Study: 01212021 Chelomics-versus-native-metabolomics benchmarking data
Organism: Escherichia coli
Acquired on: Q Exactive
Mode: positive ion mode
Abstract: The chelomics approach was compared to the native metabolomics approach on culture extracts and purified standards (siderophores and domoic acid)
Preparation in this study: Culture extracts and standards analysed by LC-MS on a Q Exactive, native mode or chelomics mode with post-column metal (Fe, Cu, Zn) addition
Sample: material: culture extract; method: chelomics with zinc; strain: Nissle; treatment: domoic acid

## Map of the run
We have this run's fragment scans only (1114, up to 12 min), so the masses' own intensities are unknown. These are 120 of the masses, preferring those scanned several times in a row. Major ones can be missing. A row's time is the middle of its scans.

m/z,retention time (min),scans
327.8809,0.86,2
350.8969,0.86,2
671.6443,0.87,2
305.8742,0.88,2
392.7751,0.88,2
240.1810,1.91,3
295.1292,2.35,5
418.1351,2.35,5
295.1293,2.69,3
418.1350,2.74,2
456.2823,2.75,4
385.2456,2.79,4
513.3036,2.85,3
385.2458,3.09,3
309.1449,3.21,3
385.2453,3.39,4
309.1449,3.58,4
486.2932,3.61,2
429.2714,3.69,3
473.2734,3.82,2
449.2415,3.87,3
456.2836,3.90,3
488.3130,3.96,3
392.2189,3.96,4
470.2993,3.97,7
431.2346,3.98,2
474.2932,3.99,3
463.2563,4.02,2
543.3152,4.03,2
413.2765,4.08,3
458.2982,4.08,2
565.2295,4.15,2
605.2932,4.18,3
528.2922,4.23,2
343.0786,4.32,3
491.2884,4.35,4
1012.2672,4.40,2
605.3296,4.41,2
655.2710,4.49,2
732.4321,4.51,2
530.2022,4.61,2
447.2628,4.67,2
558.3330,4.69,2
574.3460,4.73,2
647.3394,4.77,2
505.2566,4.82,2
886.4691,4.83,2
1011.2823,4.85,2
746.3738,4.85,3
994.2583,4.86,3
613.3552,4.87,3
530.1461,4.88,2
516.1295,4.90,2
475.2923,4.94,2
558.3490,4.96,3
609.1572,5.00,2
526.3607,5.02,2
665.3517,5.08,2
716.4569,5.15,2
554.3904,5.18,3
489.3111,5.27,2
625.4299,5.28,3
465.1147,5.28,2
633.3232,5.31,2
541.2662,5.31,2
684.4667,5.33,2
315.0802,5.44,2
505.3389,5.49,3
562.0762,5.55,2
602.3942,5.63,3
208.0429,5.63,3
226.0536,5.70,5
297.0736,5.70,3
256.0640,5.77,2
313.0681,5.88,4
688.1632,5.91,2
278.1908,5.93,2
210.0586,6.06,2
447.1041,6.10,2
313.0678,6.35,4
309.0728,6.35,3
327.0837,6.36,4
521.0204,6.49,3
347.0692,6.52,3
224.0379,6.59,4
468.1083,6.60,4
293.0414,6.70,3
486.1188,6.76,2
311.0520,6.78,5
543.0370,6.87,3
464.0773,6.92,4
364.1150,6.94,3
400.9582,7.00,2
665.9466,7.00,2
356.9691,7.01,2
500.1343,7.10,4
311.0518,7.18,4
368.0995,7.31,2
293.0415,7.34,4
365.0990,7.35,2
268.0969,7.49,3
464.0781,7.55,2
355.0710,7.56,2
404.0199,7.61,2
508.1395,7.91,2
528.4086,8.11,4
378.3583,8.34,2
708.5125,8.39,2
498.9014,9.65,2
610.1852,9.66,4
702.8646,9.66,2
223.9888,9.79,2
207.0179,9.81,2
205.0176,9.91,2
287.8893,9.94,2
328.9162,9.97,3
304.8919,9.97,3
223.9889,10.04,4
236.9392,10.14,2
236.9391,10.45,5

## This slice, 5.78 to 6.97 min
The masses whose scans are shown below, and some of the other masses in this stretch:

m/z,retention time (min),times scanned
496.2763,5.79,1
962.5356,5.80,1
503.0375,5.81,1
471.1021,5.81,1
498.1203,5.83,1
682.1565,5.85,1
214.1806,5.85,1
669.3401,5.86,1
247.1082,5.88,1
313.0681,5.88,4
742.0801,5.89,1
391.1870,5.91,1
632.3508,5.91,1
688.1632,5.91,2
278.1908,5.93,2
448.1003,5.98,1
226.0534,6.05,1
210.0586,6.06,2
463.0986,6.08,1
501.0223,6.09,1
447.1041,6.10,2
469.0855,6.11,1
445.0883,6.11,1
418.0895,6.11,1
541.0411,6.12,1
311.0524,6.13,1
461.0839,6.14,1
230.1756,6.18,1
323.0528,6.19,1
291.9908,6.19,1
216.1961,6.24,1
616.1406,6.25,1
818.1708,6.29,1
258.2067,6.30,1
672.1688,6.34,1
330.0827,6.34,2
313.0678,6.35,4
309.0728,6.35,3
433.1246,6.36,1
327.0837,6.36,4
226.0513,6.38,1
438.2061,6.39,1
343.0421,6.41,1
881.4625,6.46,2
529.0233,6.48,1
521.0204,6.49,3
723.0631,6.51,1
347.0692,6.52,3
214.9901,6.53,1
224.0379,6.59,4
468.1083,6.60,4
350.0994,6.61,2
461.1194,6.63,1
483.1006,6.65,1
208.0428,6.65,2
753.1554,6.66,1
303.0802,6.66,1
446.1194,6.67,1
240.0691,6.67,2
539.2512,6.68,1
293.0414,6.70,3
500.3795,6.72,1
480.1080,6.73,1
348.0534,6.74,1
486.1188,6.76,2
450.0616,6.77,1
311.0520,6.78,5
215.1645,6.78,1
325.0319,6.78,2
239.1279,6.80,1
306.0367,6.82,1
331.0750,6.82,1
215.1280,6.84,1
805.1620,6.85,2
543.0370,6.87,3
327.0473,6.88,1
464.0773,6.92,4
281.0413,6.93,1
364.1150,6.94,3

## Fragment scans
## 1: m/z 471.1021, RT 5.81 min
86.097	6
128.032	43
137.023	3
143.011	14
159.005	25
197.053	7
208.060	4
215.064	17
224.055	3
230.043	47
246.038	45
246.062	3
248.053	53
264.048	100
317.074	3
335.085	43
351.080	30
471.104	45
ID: Likely formula C20H20N2O10 ([M+Na]+, ion C20H20N2NaO10+). (p = 1.00).
Structure candidates for C20H20N2O10 [M+Na]+, most likely first: O=C(NC(CO)C(=O)OCC(NC(=O)c1cccc(O)c1O)C(=O)O)c1ccccc1O (in silico): 0.09; O=C(NC(COC(=O)C(CO)NC(=O)c1cccc(O)c1O)C(=O)O)c1ccccc1O (in silico): 0.08; other: 0.83
Peaks: 86.097 = C5H12N+; 128.032 = C3H7NNaO3+; 143.011 = C7H4NaO2+; 159.005 = C7H4NaO3+; 197.053 = C6H10N2NaO4+; 208.060 = C10H10NO4+; 215.064 = C6H12N2NaO5+; 230.043 = C10H9NNaO4+; 246.038 = C10H9NNaO5+; 248.053 = C10H11NNaO5+; 264.048 = C10H11NNaO6+; 335.085 = C13H16N2NaO7+; 351.080 = C13H16N2NaO8+; 471.104 = C20H20N2NaO10+ (precursor)

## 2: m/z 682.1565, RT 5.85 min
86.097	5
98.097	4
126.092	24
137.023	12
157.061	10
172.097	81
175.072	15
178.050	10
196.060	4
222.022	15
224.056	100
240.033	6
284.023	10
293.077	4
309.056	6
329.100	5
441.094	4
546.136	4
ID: Small ions: 172.097 C8H14NO3+, 157.061 C6H9N2O3+, 126.092 C7H12NO+. No confident formula. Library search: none.

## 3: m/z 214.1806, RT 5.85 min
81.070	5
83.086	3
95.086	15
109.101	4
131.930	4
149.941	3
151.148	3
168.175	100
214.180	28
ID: Likely formula C12H23NO2 ([M+H]+, ion C12H24NO2+). (p = 0.76). Likely class: Carboxylic acids and derivatives.
Structure candidates for C12H23NO2 [M+H]+, most likely first: C=CCCCCCCCCC(N)C(=O)O (in silico): 0.12; 6-hexylpiperidine-2-carboxylic acid, CCCCCCC1CCCC(C(=O)O)N1: 0.09; 5-heptylpyrrolidine-2-carboxylic acid, CCCCCCCC1CCC(C(=O)O)N1: 0.05; other: 0.74
Peaks: 81.070 = C6H9+; 95.086 = C7H11+; 168.175 = C11H22N+ (CH2O2 lost); 214.180 = C12H24NO2+ (precursor)

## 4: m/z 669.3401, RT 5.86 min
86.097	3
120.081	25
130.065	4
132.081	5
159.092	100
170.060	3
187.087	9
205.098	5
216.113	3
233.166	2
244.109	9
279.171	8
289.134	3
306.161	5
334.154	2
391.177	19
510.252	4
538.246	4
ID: Likely formula C37H44N6O6 ([M+H]+, ion C37H45N6O6+). (p = 1.00).
Peaks: 120.081 = C8H10N+; 132.081 = C9H10N+; 159.092 = C10H11N2+; 187.087 = C11H11N2O+; 205.098 = C11H13N2O2+; 244.109 = C13H14N3O2+; 279.171 = C15H23N2O3+; 306.161 = C19H20N3O+; 391.177 = C22H23N4O3+; 510.252 = C30H32N5O3+; 538.246 = C31H32N5O4+

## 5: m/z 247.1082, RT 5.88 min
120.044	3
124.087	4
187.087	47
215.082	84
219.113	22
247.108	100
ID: Likely formula C13H14N2O3 ([M+H]+, ion C13H15N2O3+). (p = 0.85).
Structure candidates for C13H14N2O3 [M+H]+, most likely first: COC1CC2C(=O)Nc3ccccc3C(=O)N2C1: 0.21; COC1CCN2C(=O)c3ccccc3NC(=O)C12: 0.08; other: 0.71
Peaks: 187.087 = C11H11N2O+ (C2H4O2 lost); 215.082 = C12H11N2O2+ (CH4O lost); 219.113 = C12H15N2O2+ (CO lost); 247.108 = C13H15N2O3+ (precursor)

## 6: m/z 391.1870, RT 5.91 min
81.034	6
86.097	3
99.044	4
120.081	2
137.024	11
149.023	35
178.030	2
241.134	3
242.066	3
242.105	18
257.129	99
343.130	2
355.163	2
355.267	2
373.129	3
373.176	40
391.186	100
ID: Likely formula C20H26N2O6 ([M+H]+, ion C20H27N2O6+). (p = 0.76).
Peaks: 81.034 = C5H5O+; 137.024 = C7H5O3+; 149.023 = C8H5O3+; 242.105 = C14H14N2O2+•; 257.129 = C15H17N2O2+; 373.176 = C20H25N2O5+ (H2O lost); 391.186 = C20H27N2O6+ (precursor)

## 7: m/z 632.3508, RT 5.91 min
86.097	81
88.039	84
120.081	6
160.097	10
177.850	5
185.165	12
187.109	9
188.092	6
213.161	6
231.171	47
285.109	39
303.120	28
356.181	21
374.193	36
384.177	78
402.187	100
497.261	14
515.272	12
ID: Likely formula C28H49N5O11 ([M+H]+, ion C28H50N5O11+). (p = 0.99).
Peaks: 86.097 = C5H12N+; 88.039 = C3H6NO2+; 120.081 = C8H10N+; 160.097 = C7H14NO3+; 185.165 = C10H21N2O+; 187.109 = C8H15N2O3+; 213.161 = C11H21N2O2+; 231.171 = C11H23N2O3+; 285.109 = C12H17N2O6+; 303.120 = C12H19N2O7+; 356.181 = C16H26N3O6+; 374.193 = C16H28N3O7+; 384.177 = C17H26N3O7+; 402.187 = C17H28N3O8+; 497.261 = C23H37N4O8+; 515.272 = C23H39N4O9+

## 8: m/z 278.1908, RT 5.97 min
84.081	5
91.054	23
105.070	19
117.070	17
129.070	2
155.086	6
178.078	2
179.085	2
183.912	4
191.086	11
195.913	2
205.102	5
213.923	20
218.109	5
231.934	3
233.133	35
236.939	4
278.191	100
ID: The ion is C20H24N+. (p = 1.00).
Peaks: 84.081 = C5H10N+; 91.054 = C7H7+; 105.070 = C8H9+; 117.070 = C9H9+; 129.070 = C10H9+; 155.086 = C12H11+; 179.085 = C14H11+ (C6H13N lost); 191.086 = C15H11+ (C5H13N lost); 205.102 = C16H13+ (C4H11N lost); 218.109 = C17H14+•; 233.133 = C18H17+ (C2H7N lost); 278.191 = C20H24N+ (precursor)

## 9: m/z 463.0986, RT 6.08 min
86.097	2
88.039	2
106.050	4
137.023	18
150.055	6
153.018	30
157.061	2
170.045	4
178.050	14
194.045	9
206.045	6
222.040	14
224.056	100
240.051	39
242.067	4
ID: The ion is C20H19N2O11+. (p = 0.96).
Peaks: 137.023 = C7H5O3+; 150.055 = C8H8NO2+; 153.018 = C7H5O4+; 178.050 = C9H8NO3+; 194.045 = C9H8NO4+; 206.045 = C10H8NO4+; 222.040 = C10H8NO5+; 224.056 = C10H10NO5+; 240.051 = C10H10NO6+

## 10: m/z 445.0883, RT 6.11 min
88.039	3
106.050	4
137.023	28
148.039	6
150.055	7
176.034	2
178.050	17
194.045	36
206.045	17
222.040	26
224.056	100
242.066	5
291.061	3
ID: The ion is C20H17N2O10+. Another ion of the same compound would help confirm this. (p = 0.93).
Peaks: 106.050 = C3H8NO3+; 137.023 = C7H5O3+; 148.039 = C8H6NO2+; 150.055 = C8H8NO2+; 178.050 = C9H8NO3+; 194.045 = C9H8NO4+; 206.045 = C10H8NO4+; 222.040 = C10H8NO5+; 224.056 = C10H10NO5+; 242.066 = C10H12NO6+

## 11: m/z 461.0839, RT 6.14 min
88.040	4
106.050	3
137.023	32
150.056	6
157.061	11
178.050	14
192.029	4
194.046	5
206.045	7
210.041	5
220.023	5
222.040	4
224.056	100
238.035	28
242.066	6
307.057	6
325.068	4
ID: Formula candidates: C21H21N2O6S2+ 0.52. The first would be C21H20N2O6S2 as [M+H]+. If C21H21N2O6S2+: assigned ions: 307.057 C14H15N2O2S2+, 242.066 C10H12NO6+, 206.045 C10H8NO4+, 194.046 C9H8NO4+, 192.029 C9H6NO4+, 178.050 C9H8NO3+, 157.061 C6H9N2O3+, 150.056 C8H8NO2+, 137.023 C7H5O3+. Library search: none.

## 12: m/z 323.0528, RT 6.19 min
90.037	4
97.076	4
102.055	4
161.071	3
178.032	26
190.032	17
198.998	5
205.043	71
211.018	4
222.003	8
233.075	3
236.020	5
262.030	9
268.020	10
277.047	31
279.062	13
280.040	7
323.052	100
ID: Likely formula C14H14N2O3S2 ([M+H]+, ion C14H15N2O3S2+). (p = 0.97). Likely class: Carboxylic acids and derivatives.
Structure candidates for C14H14N2O3S2 [M+H]+, most likely first: CC1(C(=O)O)CSC(c2csc(-c3ccccc3O)n2)N1 (in silico): 0.13; other: 0.87
Peaks: 90.037 = C3H8NS+; 97.076 = C5H9N2+; 102.055 = C4H8NO2+; 161.071 = C9H9N2O+; 178.032 = C9H8NOS+; 190.032 = C10H8NOS+; 205.043 = C10H9N2OS+; 211.018 = C8H7N2O3S+; 233.075 = C12H13N2OS+ (C2H2O2S lost); 236.020 = C11H10NOS2+ (C3H5NO2 lost); 277.047 = C13H13N2OS2+ (CH2O2 lost); 279.062 = C13H15N2OS2+ (CO2 lost); 323.052 = C14H15N2O3S2+ (precursor)

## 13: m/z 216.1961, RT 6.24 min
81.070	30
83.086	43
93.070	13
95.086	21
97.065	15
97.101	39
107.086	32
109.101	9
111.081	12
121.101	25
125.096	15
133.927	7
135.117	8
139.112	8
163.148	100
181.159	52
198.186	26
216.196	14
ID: The ion is C12H26NO2+. (p = 1.00).
Peaks: 81.070 = C6H9+; 83.086 = C6H11+; 93.070 = C7H9+; 95.086 = C7H11+; 97.065 = C6H9O+; 97.101 = C7H13+; 107.086 = C8H11+; 109.101 = C8H13+; 111.081 = C7H11O+; 121.101 = C9H13+; 135.117 = C10H15+; 139.112 = C9H15O+; 163.148 = C12H19+ (2 H2O + NH3 lost); 181.159 = C12H21O+ (H2O + NH3 lost); 198.186 = C12H24NO+ (H2O lost); 216.196 = C12H26NO2+ (precursor)

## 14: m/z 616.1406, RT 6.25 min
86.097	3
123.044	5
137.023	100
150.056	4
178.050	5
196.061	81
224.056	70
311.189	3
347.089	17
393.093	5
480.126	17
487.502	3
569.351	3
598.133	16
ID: Formula candidates: C25H28F2N3O11S+ 0.33; C24H27FN3O15+ 0.33; C33H24F2NO9+ 0.33. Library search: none.

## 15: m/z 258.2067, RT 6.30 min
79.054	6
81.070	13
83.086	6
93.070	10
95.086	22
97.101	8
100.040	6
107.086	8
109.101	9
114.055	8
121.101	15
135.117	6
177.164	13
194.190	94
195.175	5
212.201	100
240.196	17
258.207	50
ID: Likely formula C14H27NO3 ([M+H]+, ion C14H28NO3+). (p = 0.96).
Structure candidates for C14H27NO3 [M+H]+, most likely first: 2-amino-3-oxotetradecanoic acid, CCCCCCCCCCCC(=O)C(N)C(=O)O: 0.13; other: 0.87
Peaks: 79.054 = C6H7+; 81.070 = C6H9+; 83.086 = C6H11+; 93.070 = C7H9+; 95.086 = C7H11+; 97.101 = C7H13+; 100.040 = C4H6NO2+; 107.086 = C8H11+; 109.101 = C8H13+; 114.055 = C5H8NO2+; 121.101 = C9H13+; 135.117 = C10H15+; 177.164 = C13H21+; 194.190 = C13H24N+ (CH2O2 + H2O lost); 195.175 = C13H23O+ (CH5NO2 lost); 212.201 = C13H26NO+ (CH2O2 lost); 240.196 = C14H26NO2+ (H2O lost); 258.207 = C14H28NO3+ (precursor)

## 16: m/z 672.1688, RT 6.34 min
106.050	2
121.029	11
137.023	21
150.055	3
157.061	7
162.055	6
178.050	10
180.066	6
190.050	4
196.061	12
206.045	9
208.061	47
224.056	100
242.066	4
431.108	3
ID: Likely formula C30H29N3O15 ([M+H]+, ion C30H30N3O15+). (p = 0.96).
Structure candidates for C30H29N3O15 [M+H]+, most likely first: O=C(NC1COC(=O)C(NC(=O)c2cccc(O)c2O)COC(=O)C(NC(O)c2cccc(O)c2O)COC1=O)c1cccc(O)c1O: 0.10; O=C(NC(CO)C(=O)OCC(NC(=O)c1cccc(O)c1O)C(=O)OCC(NC(=O)c1cccc(O)c1O)C(=O)O)c1ccccc1O (in silico): 0.06; O=C(NC(COC(=O)C(CO)NC(=O)c1cccc(O)c1O)C(=O)OCC(NC(=O)c1cccc(O)c1O)C(=O)O)c1ccccc1O (in silico): 0.04; other: 0.80
Peaks: 121.029 = C7H5O2+; 137.023 = C7H5O3+; 157.061 = C6H9N2O3+; 162.055 = C9H8NO2+; 178.050 = C9H8NO3+; 180.066 = C9H10NO3+; 196.061 = C9H10NO4+; 206.045 = C10H8NO4+; 208.061 = C10H10NO4+; 224.056 = C10H10NO5+

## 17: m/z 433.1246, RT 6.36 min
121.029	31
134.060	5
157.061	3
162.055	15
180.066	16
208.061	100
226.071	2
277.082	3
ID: Likely formula C20H20N2O9 ([M+H]+, ion C20H21N2O9+). (p = 0.97).
Structure candidates for C20H20N2O9 [M+H]+, most likely first: O=C(NC(COC(=O)C(CO)NC(=O)c1ccccc1O)C(=O)O)c1ccccc1O (in silico): 0.20; other: 0.80
Peaks: 121.029 = C7H5O2+; 134.060 = C8H8NO+; 162.055 = C9H8NO2+; 180.066 = C9H10NO3+; 208.061 = C10H10NO4+

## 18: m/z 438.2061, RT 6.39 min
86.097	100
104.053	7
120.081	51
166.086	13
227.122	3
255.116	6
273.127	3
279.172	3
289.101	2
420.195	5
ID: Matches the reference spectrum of 2-[(2R)-2-[(2R)-2-formamido-4-(methylsulfanyl)butanamido]-4-methylpentanamido]-3-phenylpropanoic acid. Formula C21H31N3O5S, ion [M+H]+, structure CC(C)CC(NC(=O)C(CCSC)NC=O)C(=O)NC(Cc1ccccc1)C(=O)O. Isomers are not excluded.
Peaks: 86.097 = C5H12N+; 104.053 = C4H10NS+; 120.081 = C8H10N+; 166.086 = C9H12NO2+; 227.122 = C11H19N2OS+; 255.116 = C12H19N2O2S+; 420.195 = C21H30N3O4S+ (H2O lost)

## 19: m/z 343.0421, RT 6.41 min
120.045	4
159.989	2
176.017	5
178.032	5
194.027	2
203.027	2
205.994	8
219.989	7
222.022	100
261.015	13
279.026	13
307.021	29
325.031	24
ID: Likely formula C13H14N2O5S2 ([M+H]+, ion C13H15N2O5S2+). (p = 0.99).
Peaks: 176.017 = C9H6NOS+; 178.032 = C9H8NOS+; 205.994 = C6H8NO3S2+; 219.989 = C10H6NOS2+; 222.022 = C10H8NO3S+; 261.015 = C12H9N2OS2+; 279.026 = C12H11N2O2S2+ (CH2O2 + H2O lost); 307.021 = C13H11N2O3S2+ (2 H2O lost); 325.031 = C13H13N2O4S2+ (H2O lost)

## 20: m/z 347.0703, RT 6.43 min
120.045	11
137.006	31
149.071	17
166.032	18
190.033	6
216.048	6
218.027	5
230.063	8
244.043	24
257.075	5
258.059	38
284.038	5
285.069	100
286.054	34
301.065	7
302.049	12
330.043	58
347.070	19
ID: The ion is C16H15N2O5S+. (p = 0.98).
Peaks: 120.045 = C7H6NO+; 137.006 = C7H5OS+; 149.071 = C8H9N2O+; 166.032 = C8H8NOS+; 190.033 = C10H8NOS+; 216.048 = C12H10NOS+; 218.027 = C11H8NO2S+; 230.063 = C13H12NOS+; 244.043 = C13H10NO2S+; 257.075 = C14H13N2OS+ (C2H2O4 lost); 258.059 = C14H12NO2S+ (C2H3NO3 lost); 284.038 = C15H10NO3S+ (CH5NO2 lost); 285.069 = C15H13N2O2S+ (CH2O3 lost); 286.054 = C15H12NO3S+ (CH3NO2 lost); 301.065 = C15H13N2O3S+ (CH2O2 lost); 302.049 = C15H12NO4S+ (CH3NO lost); 330.043 = C16H12NO5S+ (NH3 lost); 347.070 = C16H15N2O5S+ (precursor)

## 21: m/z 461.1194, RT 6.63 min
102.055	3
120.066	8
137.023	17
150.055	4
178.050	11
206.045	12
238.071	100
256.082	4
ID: Likely formula C21H20N2O10 ([M+H]+, ion C21H21N2O10+). (p = 0.98).
Structure candidates for C21H20N2O10 [M+H]+, most likely first: C=C(NC(=O)c1cccc(O)c1O)C(=O)OCC(NC(=O)c1cccc(O)c1O)C(=O)OC: 0.46; O=C1CC(NC(=O)c2cccc(O)c2O)COC(=O)C(NC(=O)c2cccc(O)c2O)CO1 (in silico): 0.03; other: 0.51
Peaks: 120.066 = C4H10NO3+; 137.023 = C7H5O3+; 150.055 = C8H8NO2+; 178.050 = C9H8NO3+; 206.045 = C10H8NO4+; 238.071 = C11H12NO5+; 256.082 = C11H14NO6+

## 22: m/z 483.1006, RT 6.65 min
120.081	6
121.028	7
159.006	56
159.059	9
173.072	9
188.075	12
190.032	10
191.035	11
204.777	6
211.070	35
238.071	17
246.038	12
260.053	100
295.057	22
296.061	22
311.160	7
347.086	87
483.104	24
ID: Appears at about the same time as scan 21, and together they fit one molecule, C21H20N2O10, as [M+H]+ there and [M+Na]+ here. The ion is then C21H20N2NaO10+.
Peaks: 120.081 = C8H10N+; 121.028 = C7H5O2+; 159.006 = C7H4NaO3+; 173.072 = C10H9N2O+; 190.032 = C4H9NNaO6+; 191.035 = C10H7O4+; 211.070 = C7H12N2NaO4+; 238.071 = C11H12NO5+; 246.038 = C10H9NNaO5+; 260.053 = C11H11NNaO5+; 296.061 = C9H14NO10+; 347.086 = C14H16N2NaO7+; 483.104 = C21H20N2NaO10+ (precursor)

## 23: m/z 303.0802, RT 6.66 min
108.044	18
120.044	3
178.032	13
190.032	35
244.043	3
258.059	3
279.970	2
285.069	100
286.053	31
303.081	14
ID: Likely formula C15H14N2O3S ([M+H]+, ion C15H15N2O3S+). (p = 0.84).
Peaks: 108.044 = C6H6NO+; 178.032 = C9H8NOS+; 190.032 = C10H8NOS+; 285.069 = C15H13N2O2S+ (H2O lost); 286.053 = C15H12NO3S+ (NH3 lost); 303.081 = C15H15N2O3S+ (precursor)

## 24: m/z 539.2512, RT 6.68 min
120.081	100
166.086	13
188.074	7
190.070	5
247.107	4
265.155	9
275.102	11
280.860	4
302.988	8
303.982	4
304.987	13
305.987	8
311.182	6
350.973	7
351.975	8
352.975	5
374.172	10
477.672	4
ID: Ion formula probably C28H35N4O7+. (p = 0.63).
Peaks: 120.081 = C8H10N+; 166.086 = C9H12NO2+; 265.155 = C14H21N2O3+; 275.102 = C14H15N2O4+; 311.182 = C12H27N2O7+; 374.172 = C19H24N3O5+

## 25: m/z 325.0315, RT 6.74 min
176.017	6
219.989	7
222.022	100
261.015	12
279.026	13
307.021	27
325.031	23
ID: Likely formula C13H12N2O4S2 ([M+H]+, ion C13H13N2O4S2+). (p = 1.00).
Structure candidates for C13H12N2O4S2 [M+H]+, most likely first: O=C(NC(CS)C(=O)O)c1csc(-c2ccccc2O)n1 (in silico): 0.18; other: 0.82
Peaks: 176.017 = C9H6NOS+; 219.989 = C10H6NOS2+; 222.022 = C10H8NO3S+; 261.015 = C12H9N2OS2+ (CH2O2 + H2O lost); 279.026 = C12H11N2O2S2+ (CH2O2 lost); 307.021 = C13H11N2O3S2+ (H2O lost); 325.031 = C13H13N2O4S2+ (precursor)

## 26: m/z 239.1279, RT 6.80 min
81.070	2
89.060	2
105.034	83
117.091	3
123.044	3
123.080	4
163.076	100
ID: Likely formula C13H18O4 ([M+H]+, ion C13H19O4+). (p = 0.97).
Peaks: 105.034 = C7H5O+; 163.076 = C10H11O2+ (C3H8O2 lost)

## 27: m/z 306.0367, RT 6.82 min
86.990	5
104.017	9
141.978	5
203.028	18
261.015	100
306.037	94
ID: Likely formula C13H11N3O2S2 ([M+H]+, ion C13H12N3O2S2+). (p = 0.94). Likely class: Carboxylic acids and derivatives.
Peaks: 86.990 = C3H3OS+; 104.017 = C3H6NOS+; 141.978 = C5H4NS2+; 203.028 = C10H7N2OS+; 261.015 = C12H9N2OS2+ (CH3NO lost); 306.037 = C13H12N3O2S2+ (precursor)

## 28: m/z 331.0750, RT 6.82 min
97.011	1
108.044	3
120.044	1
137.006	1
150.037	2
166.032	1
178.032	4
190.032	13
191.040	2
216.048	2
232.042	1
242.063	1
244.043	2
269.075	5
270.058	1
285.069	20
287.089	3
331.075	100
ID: Likely formula C16H14N2O4S ([M+H]+, ion C16H15N2O4S+). (p = 0.87).
Peaks: 97.011 = C5H5S+; 108.044 = C6H6NO+; 120.044 = C7H6NO+; 137.006 = C7H5OS+; 150.037 = C8H8NS+; 166.032 = C8H8NOS+; 178.032 = C9H8NOS+; 190.032 = C10H8NOS+; 191.040 = C10H9NOS+•; 216.048 = C12H10NOS+; 242.063 = C14H12NOS+ (C2H3NO3 lost); 244.043 = C13H10NO2S+ (C3H5NO2 lost); 269.075 = C15H13N2OS+ (CH2O3 lost); 285.069 = C15H13N2O2S+ (CH2O2 lost); 331.075 = C16H15N2O4S+ (precursor)

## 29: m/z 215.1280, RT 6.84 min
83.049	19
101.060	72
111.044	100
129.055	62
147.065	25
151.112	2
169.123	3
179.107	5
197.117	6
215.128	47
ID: Likely formula C11H18O4 ([M+H]+, ion C11H19O4+). (p = 0.87).
Structure candidates for C11H18O4 [M+H]+, most likely first: 3,3-dimethyl-1,5-dioxacycloundecane-6,11-dione, CC1(C)COC(=O)CCCCC(=O)OC1: 0.18; 1,7-dioxacyclotridecane-8,13-dione, O=C1CCCCC(=O)OCCCCCO1: 0.15; other: 0.67
Peaks: 83.049 = C5H7O+; 101.060 = C5H9O2+; 111.044 = C6H7O2+; 129.055 = C6H9O3+ (C5H10O lost); 147.065 = C6H11O4+ (C5H8 lost); 179.107 = C11H15O2+ (2 H2O lost); 197.117 = C11H17O3+ (H2O lost); 215.128 = C11H19O4+ (precursor)

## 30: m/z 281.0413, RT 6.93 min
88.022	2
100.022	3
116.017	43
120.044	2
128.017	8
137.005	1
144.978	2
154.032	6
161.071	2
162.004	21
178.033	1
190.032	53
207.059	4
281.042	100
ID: Likely formula C12H12N2O2S2 ([M+H]+, ion C12H13N2O2S2+). (p = 0.97).
Peaks: 88.022 = C3H6NS+; 100.022 = C4H6NS+; 116.017 = C4H6NOS+; 128.017 = C5H6NOS+; 154.032 = C7H8NOS+; 162.004 = C5H8NOS2+; 190.032 = C10H8NOS+ (C2H5NOS lost); 207.059 = C10H11N2OS+ (C2H2OS lost); 281.042 = C12H13N2O2S2+ (precursor)

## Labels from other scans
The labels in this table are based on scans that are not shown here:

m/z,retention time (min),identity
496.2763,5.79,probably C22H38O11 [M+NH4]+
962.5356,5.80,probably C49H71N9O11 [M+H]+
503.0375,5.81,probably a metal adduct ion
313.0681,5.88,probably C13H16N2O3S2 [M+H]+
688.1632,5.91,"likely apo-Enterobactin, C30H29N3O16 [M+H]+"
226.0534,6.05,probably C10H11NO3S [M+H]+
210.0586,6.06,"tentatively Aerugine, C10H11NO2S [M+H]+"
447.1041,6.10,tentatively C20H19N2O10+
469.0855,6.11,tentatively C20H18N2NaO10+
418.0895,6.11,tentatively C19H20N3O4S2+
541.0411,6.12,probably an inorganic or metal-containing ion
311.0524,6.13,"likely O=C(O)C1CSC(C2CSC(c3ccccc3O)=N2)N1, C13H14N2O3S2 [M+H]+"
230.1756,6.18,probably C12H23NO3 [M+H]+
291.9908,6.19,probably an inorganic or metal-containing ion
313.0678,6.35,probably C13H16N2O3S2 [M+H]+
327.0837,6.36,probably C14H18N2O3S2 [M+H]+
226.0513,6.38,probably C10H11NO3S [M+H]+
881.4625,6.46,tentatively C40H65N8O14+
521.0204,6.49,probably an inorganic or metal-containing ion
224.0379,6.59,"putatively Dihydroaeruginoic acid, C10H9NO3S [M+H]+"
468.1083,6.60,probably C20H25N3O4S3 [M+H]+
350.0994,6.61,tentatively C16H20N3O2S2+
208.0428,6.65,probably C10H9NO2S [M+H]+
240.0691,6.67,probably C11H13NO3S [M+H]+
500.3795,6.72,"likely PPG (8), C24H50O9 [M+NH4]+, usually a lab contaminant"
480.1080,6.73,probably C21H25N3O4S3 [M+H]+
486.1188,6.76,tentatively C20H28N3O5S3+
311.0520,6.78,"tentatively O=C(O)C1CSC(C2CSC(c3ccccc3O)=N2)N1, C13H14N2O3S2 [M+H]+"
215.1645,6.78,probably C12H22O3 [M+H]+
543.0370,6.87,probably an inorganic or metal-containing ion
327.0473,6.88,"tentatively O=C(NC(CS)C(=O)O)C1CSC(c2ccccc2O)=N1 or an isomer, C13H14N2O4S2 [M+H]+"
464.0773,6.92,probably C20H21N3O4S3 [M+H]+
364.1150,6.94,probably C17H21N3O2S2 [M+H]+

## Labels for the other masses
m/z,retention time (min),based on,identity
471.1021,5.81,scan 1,probably C20H20N2O10 [M+Na]+
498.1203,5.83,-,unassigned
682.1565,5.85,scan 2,unassigned
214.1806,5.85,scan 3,probably C12H23NO2 [M+H]+
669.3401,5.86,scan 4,probably C37H44N6O6 [M+H]+
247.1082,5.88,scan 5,probably C13H14N2O3 [M+H]+
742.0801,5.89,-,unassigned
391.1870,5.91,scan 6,probably C20H26N2O6 [M+H]+
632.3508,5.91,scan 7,probably C28H49N5O11 [M+H]+
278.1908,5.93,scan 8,C20H24N+
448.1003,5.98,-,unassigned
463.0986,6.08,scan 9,C20H19N2O11+
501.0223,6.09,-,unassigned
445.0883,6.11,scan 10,probably C20H17N2O10+
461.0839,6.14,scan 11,unassigned
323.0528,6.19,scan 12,probably C14H14N2O3S2 [M+H]+
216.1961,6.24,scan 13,C12H26NO2+
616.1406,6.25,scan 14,unassigned
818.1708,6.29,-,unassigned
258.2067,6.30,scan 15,probably C14H27NO3 [M+H]+
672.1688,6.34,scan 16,probably C30H29N3O15 [M+H]+
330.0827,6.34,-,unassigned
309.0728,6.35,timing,probably [M+H-H2O]+ of the molecule that gives 327.0837 (C14H18N2O3S2)
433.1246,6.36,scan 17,probably C20H20N2O9 [M+H]+
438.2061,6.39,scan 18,"putatively 2-[(2R)-2-[(2R)-2-formamido-4-(methylsulfanyl)butanamido]-4-methylpentanamido]-3-phenylpropanoic acid or an isomer, C21H31N3O5S [M+H]+"
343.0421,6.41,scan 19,probably C13H14N2O5S2 [M+H]+
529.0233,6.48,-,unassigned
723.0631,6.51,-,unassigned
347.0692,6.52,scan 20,C16H15N2O5S+
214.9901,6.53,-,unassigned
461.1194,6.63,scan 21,probably C21H20N2O10 [M+H]+
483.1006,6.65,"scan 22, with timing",probably [M+Na]+ of the molecule that gives 461.1194 (C21H20N2O10)
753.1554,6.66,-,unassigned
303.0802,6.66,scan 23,probably C15H14N2O3S [M+H]+
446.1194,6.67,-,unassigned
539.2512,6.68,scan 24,tentatively C28H35N4O7+
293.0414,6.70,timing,probably [M+H-H2O]+ of the molecule that gives 311.0520 (tentatively O=C(O)C1CSC(C2CSC(c3ccccc3O)=N2)N1)
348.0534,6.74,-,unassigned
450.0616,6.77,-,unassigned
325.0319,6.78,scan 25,probably C13H12N2O4S2 [M+H]+
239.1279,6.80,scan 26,probably C13H18O4 [M+H]+
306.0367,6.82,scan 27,probably C13H11N3O2S2 [M+H]+
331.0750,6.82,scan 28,probably C16H14N2O4S [M+H]+
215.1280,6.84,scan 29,probably C11H18O4 [M+H]+
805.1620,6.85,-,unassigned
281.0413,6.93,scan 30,probably C12H12N2O2S2 [M+H]+

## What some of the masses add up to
- At 6.36 min, 2 masses probably come from one molecule, C14H18N2O3S2: 327.0837 [M+H]+ and 309.0728 [M+H-H2O]+.
- At 6.63 min, 2 masses probably come from one molecule, C21H20N2O10: 461.1194 [M+H]+ and 483.1006 [M+Na]+.
- At 6.78 min, 2 masses probably come from one molecule, tentatively O=C(O)C1CSC(C2CSC(c3ccccc3O)=N2)N1 (C13H14N2O3S2): 311.0520 [M+H]+ and 293.0414 [M+H-H2O]+.